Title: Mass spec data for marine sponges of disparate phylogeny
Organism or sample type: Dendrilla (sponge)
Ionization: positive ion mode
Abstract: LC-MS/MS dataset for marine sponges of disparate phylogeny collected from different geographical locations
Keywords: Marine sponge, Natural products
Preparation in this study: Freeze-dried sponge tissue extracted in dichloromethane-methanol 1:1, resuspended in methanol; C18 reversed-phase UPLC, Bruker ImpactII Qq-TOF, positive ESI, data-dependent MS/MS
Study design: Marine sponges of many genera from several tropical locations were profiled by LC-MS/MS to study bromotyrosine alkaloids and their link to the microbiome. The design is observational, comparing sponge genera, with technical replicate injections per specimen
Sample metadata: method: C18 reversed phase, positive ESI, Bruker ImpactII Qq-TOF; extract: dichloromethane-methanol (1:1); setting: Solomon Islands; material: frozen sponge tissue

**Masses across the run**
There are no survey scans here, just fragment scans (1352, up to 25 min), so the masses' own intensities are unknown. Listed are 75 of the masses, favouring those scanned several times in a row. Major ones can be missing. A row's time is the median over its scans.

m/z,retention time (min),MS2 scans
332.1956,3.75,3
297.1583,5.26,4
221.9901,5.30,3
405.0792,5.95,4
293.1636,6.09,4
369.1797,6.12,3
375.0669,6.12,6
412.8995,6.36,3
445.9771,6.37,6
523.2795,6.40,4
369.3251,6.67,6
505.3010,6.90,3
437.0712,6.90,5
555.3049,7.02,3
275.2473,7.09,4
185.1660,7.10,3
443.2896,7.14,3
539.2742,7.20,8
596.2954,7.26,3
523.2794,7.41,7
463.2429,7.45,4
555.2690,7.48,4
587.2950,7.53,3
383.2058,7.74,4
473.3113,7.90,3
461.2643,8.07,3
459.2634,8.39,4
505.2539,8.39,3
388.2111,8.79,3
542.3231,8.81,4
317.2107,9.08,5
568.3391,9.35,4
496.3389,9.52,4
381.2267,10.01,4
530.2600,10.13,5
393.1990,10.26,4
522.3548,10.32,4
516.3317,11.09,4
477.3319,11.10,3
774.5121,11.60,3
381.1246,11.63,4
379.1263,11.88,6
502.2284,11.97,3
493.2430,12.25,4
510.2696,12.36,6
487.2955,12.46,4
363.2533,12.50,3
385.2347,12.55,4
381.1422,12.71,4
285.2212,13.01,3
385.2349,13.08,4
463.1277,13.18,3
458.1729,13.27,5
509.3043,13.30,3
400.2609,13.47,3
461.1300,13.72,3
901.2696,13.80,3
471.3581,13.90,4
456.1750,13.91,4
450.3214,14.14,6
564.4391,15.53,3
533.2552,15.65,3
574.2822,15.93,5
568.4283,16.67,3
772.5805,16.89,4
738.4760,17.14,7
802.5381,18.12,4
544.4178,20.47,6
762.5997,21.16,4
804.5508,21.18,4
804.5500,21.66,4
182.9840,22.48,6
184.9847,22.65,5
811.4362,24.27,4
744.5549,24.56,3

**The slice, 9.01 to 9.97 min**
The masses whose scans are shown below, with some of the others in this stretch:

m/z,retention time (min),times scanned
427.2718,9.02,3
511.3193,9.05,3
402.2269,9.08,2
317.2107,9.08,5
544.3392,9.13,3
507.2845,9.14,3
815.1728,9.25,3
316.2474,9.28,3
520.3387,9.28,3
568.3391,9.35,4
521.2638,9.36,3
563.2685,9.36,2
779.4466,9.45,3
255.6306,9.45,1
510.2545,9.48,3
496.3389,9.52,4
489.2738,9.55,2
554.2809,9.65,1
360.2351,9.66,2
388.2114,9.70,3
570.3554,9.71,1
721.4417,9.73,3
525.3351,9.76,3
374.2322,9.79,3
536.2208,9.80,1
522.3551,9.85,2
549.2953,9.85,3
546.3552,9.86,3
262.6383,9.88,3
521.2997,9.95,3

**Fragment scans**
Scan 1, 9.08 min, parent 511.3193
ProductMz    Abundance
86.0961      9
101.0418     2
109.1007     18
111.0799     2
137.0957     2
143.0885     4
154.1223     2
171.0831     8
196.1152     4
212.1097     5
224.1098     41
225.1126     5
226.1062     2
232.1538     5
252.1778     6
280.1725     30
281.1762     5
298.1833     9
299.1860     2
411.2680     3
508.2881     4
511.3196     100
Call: Ranked ion formulas (unconfirmed): C27H47N2O5S+ 0.58. Under C27H47N2O5S+: assigned ions: 411.2680 C22H39N2O3S+, 298.1833 C16H28NO2S+, 280.1725 C16H26NOS+, 252.1778 C15H26NS+, 232.1538 C11H22NO4+, 226.1062 C11H16NO4+, 224.1098 C12H18NOS+, 212.1097 C11H18NOS+, 196.1152 C11H18NS+, 171.0831 C9H15OS+, 154.1223 C9H16NO+, 143.0885 C8H15S+, 137.0957 C9H13O+, 111.0799 C7H11O+, 109.1007 C8H13+, 101.0418 C5H9S+, 86.0961 C5H12N+. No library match.

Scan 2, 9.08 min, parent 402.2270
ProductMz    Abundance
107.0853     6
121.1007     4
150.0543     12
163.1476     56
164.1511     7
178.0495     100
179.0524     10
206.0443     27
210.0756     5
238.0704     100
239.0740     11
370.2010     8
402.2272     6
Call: Likely formula C23H31NO5 ([M+H]+, ion C23H32NO5+).
Peak assignments: m/z 107.0853 C8H11+; m/z 121.1007 C9H13+; m/z 150.0543 C8H8NO2+; m/z 163.1476 C12H19+; m/z 178.0495 C9H8NO3+; m/z 206.0443 C10H8NO4+ (loss of C13H24O); m/z 210.0756 C10H12NO4+ (loss of C13H20O); m/z 238.0704 C11H12NO5+ (loss of C12H20); m/z 370.2010 C22H28NO4+ (loss of CH4O); m/z 402.2272 precursor

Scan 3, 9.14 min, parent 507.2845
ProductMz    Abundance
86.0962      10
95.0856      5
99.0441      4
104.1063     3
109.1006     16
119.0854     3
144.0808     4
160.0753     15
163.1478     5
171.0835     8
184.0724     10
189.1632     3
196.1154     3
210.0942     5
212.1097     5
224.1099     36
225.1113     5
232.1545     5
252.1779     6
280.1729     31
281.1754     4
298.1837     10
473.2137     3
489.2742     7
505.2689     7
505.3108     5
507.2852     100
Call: Losses from the precursor: H2O to 489.2742. Small ions: 163.1478 C12H19+, 144.0808 C10H10N+, 119.0854 C9H11+, 104.1063 C5H14NO+, 95.0856 C7H11+, 86.0962 C5H12N+. Ranked ion formulas (unconfirmed): C22H43N4O7S+ 0.13. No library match.

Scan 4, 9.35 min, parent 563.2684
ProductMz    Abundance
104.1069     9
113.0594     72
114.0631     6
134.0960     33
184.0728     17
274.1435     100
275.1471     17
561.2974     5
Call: Small ions: 134.0960 C9H12N+, 104.1069 C5H14NO+. No confident formula. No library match.

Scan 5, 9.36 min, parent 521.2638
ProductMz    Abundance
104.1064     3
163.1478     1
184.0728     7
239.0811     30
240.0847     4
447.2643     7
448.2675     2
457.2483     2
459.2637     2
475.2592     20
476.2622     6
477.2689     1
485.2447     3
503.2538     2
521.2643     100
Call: Ion formula probably C30H37N2O6+.
Structure candidates for C30H36N2O6 [M+H]+, most likely first: CC(C)C1=CC23CCC4C(C)(C(=O)O)CCCC4(C)C2CC1C1C(=O)N(c2cccc([N+](=O)[O-])c2)C(=O)C13: 0.32; CC(C)C1=CC23CCC4C(C)(C(=O)O)CCCC4(C)C2CC1C1C(=O)N(c2ccccc2[N+](=O)[O-])C(=O)C13: 0.04; none of these: 0.64
Peak assignments: m/z 104.1064 C5H14NO+; m/z 163.1478 C12H19+; m/z 239.0811 C14H11N2O2+; m/z 447.2643 C28H35N2O3+ (loss of C2H2O3); m/z 457.2483 C29H33N2O3+ (loss of CH2O2 + H2O); m/z 459.2637 C29H35N2O3+ (loss of CH2O3); m/z 475.2592 C29H35N2O4+ (loss of CH2O2); m/z 485.2447 C30H33N2O4+ (loss of 2 H2O); m/z 503.2538 C30H35N2O5+ (loss of H2O); m/z 521.2643 precursor

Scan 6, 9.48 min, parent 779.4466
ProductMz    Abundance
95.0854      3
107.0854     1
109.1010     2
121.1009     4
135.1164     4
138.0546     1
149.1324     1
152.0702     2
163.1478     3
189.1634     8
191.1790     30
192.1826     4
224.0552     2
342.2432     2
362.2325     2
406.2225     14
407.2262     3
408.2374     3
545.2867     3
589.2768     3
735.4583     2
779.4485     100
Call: Small ions: 163.1478 C12H19+, 135.1164 C10H15+, 121.1009 C9H13+, 109.1010 C8H13+, 95.0854 C7H11+. No confident formula. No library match.

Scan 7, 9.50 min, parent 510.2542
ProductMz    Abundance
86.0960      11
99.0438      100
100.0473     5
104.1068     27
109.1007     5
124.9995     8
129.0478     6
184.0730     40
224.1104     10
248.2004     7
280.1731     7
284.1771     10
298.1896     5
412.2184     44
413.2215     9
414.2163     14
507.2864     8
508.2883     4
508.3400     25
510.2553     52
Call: Small ions: 104.1068 C5H14NO+, 86.0960 C5H12N+. Possible markers: 104.1068 (choline). No confident formula. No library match.

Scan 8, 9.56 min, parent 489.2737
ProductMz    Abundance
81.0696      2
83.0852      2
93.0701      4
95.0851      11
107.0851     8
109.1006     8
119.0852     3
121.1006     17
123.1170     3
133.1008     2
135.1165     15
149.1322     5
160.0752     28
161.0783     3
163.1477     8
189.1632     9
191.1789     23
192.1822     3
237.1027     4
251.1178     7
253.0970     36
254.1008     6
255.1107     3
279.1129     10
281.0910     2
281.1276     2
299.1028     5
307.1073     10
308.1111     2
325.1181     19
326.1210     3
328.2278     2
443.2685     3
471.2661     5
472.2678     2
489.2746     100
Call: Ion formula probably C30H37N2O4+.
Peak assignments: m/z 81.0696 C6H9+; m/z 83.0852 C6H11+; m/z 93.0701 C7H9+; m/z 95.0851 C7H11+; m/z 107.0851 C8H11+; m/z 109.1006 C8H13+; m/z 119.0852 C9H11+; m/z 121.1006 C9H13+; m/z 123.1170 C9H15+; m/z 133.1008 C10H13+; m/z 135.1165 C10H15+; m/z 149.1322 C11H17+; m/z 160.0752 C10H10NO+; m/z 163.1477 C12H19+; m/z 189.1632 C14H21+; m/z 191.1789 C14H23+; m/z 237.1027 C15H13N2O+; m/z 251.1178 C16H15N2O+; m/z 253.0970 C15H13N2O2+; m/z 255.1107 C15H15N2O2+; m/z 279.1129 C17H15N2O2+; m/z 281.0910 C16H13N2O3+; m/z 281.1276 C17H17N2O2+; m/z 299.1028 C16H15N2O4+ (loss of C14H22); m/z 307.1073 C18H15N2O3+ (loss of C12H22O); m/z 325.1181 C18H17N2O4+ (loss of C12H20); m/z 328.2278 C21H30NO2+ (loss of C9H7NO2); m/z 443.2685 C29H35N2O2+ (loss of CH2O2); m/z 471.2661 C30H35N2O3+ (loss of H2O); m/z 489.2746 precursor

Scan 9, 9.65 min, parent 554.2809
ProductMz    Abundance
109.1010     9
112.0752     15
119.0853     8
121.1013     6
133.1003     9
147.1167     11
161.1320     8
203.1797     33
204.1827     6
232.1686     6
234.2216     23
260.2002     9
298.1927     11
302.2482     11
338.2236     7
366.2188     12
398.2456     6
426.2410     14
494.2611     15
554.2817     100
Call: Losses from the precursor: C2H4O2 to 494.2611. Small ions: 161.1320 C12H17+, 147.1167 C11H15+, 121.1013 C9H13+, 119.0853 C9H11+, 109.1010 C8H13+. No confident formula. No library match.

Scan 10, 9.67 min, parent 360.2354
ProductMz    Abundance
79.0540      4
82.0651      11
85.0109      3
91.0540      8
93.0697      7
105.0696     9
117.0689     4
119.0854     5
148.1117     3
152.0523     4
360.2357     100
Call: [M+H]+ of C22H33NOS; a weak lead is Curacin D, C=CCC(CCC=CC=CCCC=CC1CSC(C2CC2C)=N1)OC or something close to it.
Structure candidates for C22H33NOS [M+H]+, most likely first: Curacin D, C=CCC(CCC=CC=CCCC=CC1CSC(C2CC2C)=N1)OC: 0.40; C=CCC(O)CCC(C)=CC=CCCC=CC1CSC(C2CC2C)=N1: 0.07; C=CCC(CCC(C)=CC=CCCC=CC1CSC(C2CC2)=N1)OC: 0.07; CC12CCC(O)CC1CCC1C2CCC2(C)C(c3cscn3)CCC12: 0.03; none of these: 0.43
Peak assignments: m/z 79.0540 C6H7+; m/z 82.0651 C5H8N+; m/z 85.0109 C4H5S+; m/z 91.0540 C7H7+; m/z 93.0697 C7H9+; m/z 105.0696 C8H9+; m/z 117.0689 C9H9+; m/z 119.0854 C9H11+; m/z 148.1117 C10H14N+; m/z 152.0523 C8H10NS+; m/z 360.2357 precursor

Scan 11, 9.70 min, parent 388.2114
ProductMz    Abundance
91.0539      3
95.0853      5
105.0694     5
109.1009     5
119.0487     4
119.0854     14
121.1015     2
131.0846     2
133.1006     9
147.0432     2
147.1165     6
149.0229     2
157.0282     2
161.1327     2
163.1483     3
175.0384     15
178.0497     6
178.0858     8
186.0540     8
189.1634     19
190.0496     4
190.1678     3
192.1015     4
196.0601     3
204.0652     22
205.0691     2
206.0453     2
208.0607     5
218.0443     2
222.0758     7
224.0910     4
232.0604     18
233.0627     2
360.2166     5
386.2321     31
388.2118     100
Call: Losses from the precursor: CO to 360.2166. Small ions: 163.1483 C12H19+, 161.1327 C12H17+, 147.1165 C11H15+, 133.1006 C10H13+, 121.1015 C9H13+, 119.0854 C9H11+, 109.1009 C8H13+, 105.0694 C8H9+, 95.0853 C7H11+, 91.0539 C7H7+. No confident formula. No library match.

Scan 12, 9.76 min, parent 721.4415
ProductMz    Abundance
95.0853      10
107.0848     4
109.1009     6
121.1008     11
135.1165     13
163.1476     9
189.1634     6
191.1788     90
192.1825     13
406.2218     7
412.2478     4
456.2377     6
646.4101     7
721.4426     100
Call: Small ions: 163.1476 C12H19+, 135.1165 C10H15+, 121.1008 C9H13+, 109.1009 C8H13+, 95.0853 C7H11+. Ranked ion formulas (unconfirmed): C42H61N2O8+ 0.41. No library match.

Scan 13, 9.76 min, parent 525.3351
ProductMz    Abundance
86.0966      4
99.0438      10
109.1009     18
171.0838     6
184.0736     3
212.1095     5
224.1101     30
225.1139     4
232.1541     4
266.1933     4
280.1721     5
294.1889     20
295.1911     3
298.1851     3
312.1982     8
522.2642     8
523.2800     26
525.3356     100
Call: Small ions: 109.1009 C8H13+, 86.0966 C5H12N+. No confident formula. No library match.

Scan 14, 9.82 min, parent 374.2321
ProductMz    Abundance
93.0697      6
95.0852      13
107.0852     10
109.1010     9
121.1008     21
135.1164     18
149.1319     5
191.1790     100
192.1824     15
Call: Ion formula probably C22H32NO4+.
Peak assignments: m/z 93.0697 C7H9+; m/z 95.0852 C7H11+; m/z 107.0852 C8H11+; m/z 109.1010 C8H13+; m/z 121.1008 C9H13+; m/z 135.1164 C10H15+; m/z 149.1319 C11H17+; m/z 191.1790 C14H23+ (loss of C8H9NO4)

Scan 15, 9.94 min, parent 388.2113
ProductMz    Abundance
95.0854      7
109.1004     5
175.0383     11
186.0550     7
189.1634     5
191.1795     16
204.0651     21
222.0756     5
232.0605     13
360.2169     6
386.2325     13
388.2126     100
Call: Ion formula probably C22H30NO5+.
Structure candidates for C22H29NO5 [M+H]+, most likely first: CC(C)OCc1c(C(=O)OCC(=O)NC2CCCCC2C)oc2ccccc12: 0.18; none of these: 0.82
Peak assignments: m/z 95.0854 C7H11+; m/z 109.1004 C8H13+; m/z 175.0383 C10H7O3+; m/z 186.0550 C11H8NO2+; m/z 189.1634 C14H21+ (loss of C8H9NO5); m/z 191.1795 C14H23+ (loss of C8H7NO5); m/z 204.0651 C11H10NO3+ (loss of C11H20O2); m/z 222.0756 C11H12NO4+ (loss of C11H18O); m/z 232.0605 C12H10NO4+ (loss of C10H20O); m/z 360.2169 C21H30NO4+ (loss of CO); m/z 388.2126 precursor

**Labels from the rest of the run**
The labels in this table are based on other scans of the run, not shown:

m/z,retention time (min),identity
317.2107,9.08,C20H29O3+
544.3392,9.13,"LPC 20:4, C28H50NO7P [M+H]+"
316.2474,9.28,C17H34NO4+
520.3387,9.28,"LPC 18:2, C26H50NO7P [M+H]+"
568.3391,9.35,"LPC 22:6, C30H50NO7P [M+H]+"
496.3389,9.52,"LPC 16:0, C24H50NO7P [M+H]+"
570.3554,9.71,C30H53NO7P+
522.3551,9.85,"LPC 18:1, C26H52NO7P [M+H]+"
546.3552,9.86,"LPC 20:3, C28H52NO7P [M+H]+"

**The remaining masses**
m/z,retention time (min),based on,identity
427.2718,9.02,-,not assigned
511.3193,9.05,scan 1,not assigned
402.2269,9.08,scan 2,probably C23H31NO5 [M+H]+
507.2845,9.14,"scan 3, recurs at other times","not assigned (perhaps background, or a peak's tail)"
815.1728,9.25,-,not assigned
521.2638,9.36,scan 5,tentatively C30H37N2O6+
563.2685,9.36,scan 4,not assigned
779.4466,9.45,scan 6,not assigned
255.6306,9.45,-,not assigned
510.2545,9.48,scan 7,not assigned
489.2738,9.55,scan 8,tentatively C30H37N2O4+
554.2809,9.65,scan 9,not assigned
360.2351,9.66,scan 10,"tentatively Curacin D or an isomer, C22H33NOS [M+H]+"
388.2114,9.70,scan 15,tentatively C22H30NO5+
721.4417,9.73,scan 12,not assigned
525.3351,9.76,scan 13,not assigned
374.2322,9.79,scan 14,tentatively C22H32NO4+
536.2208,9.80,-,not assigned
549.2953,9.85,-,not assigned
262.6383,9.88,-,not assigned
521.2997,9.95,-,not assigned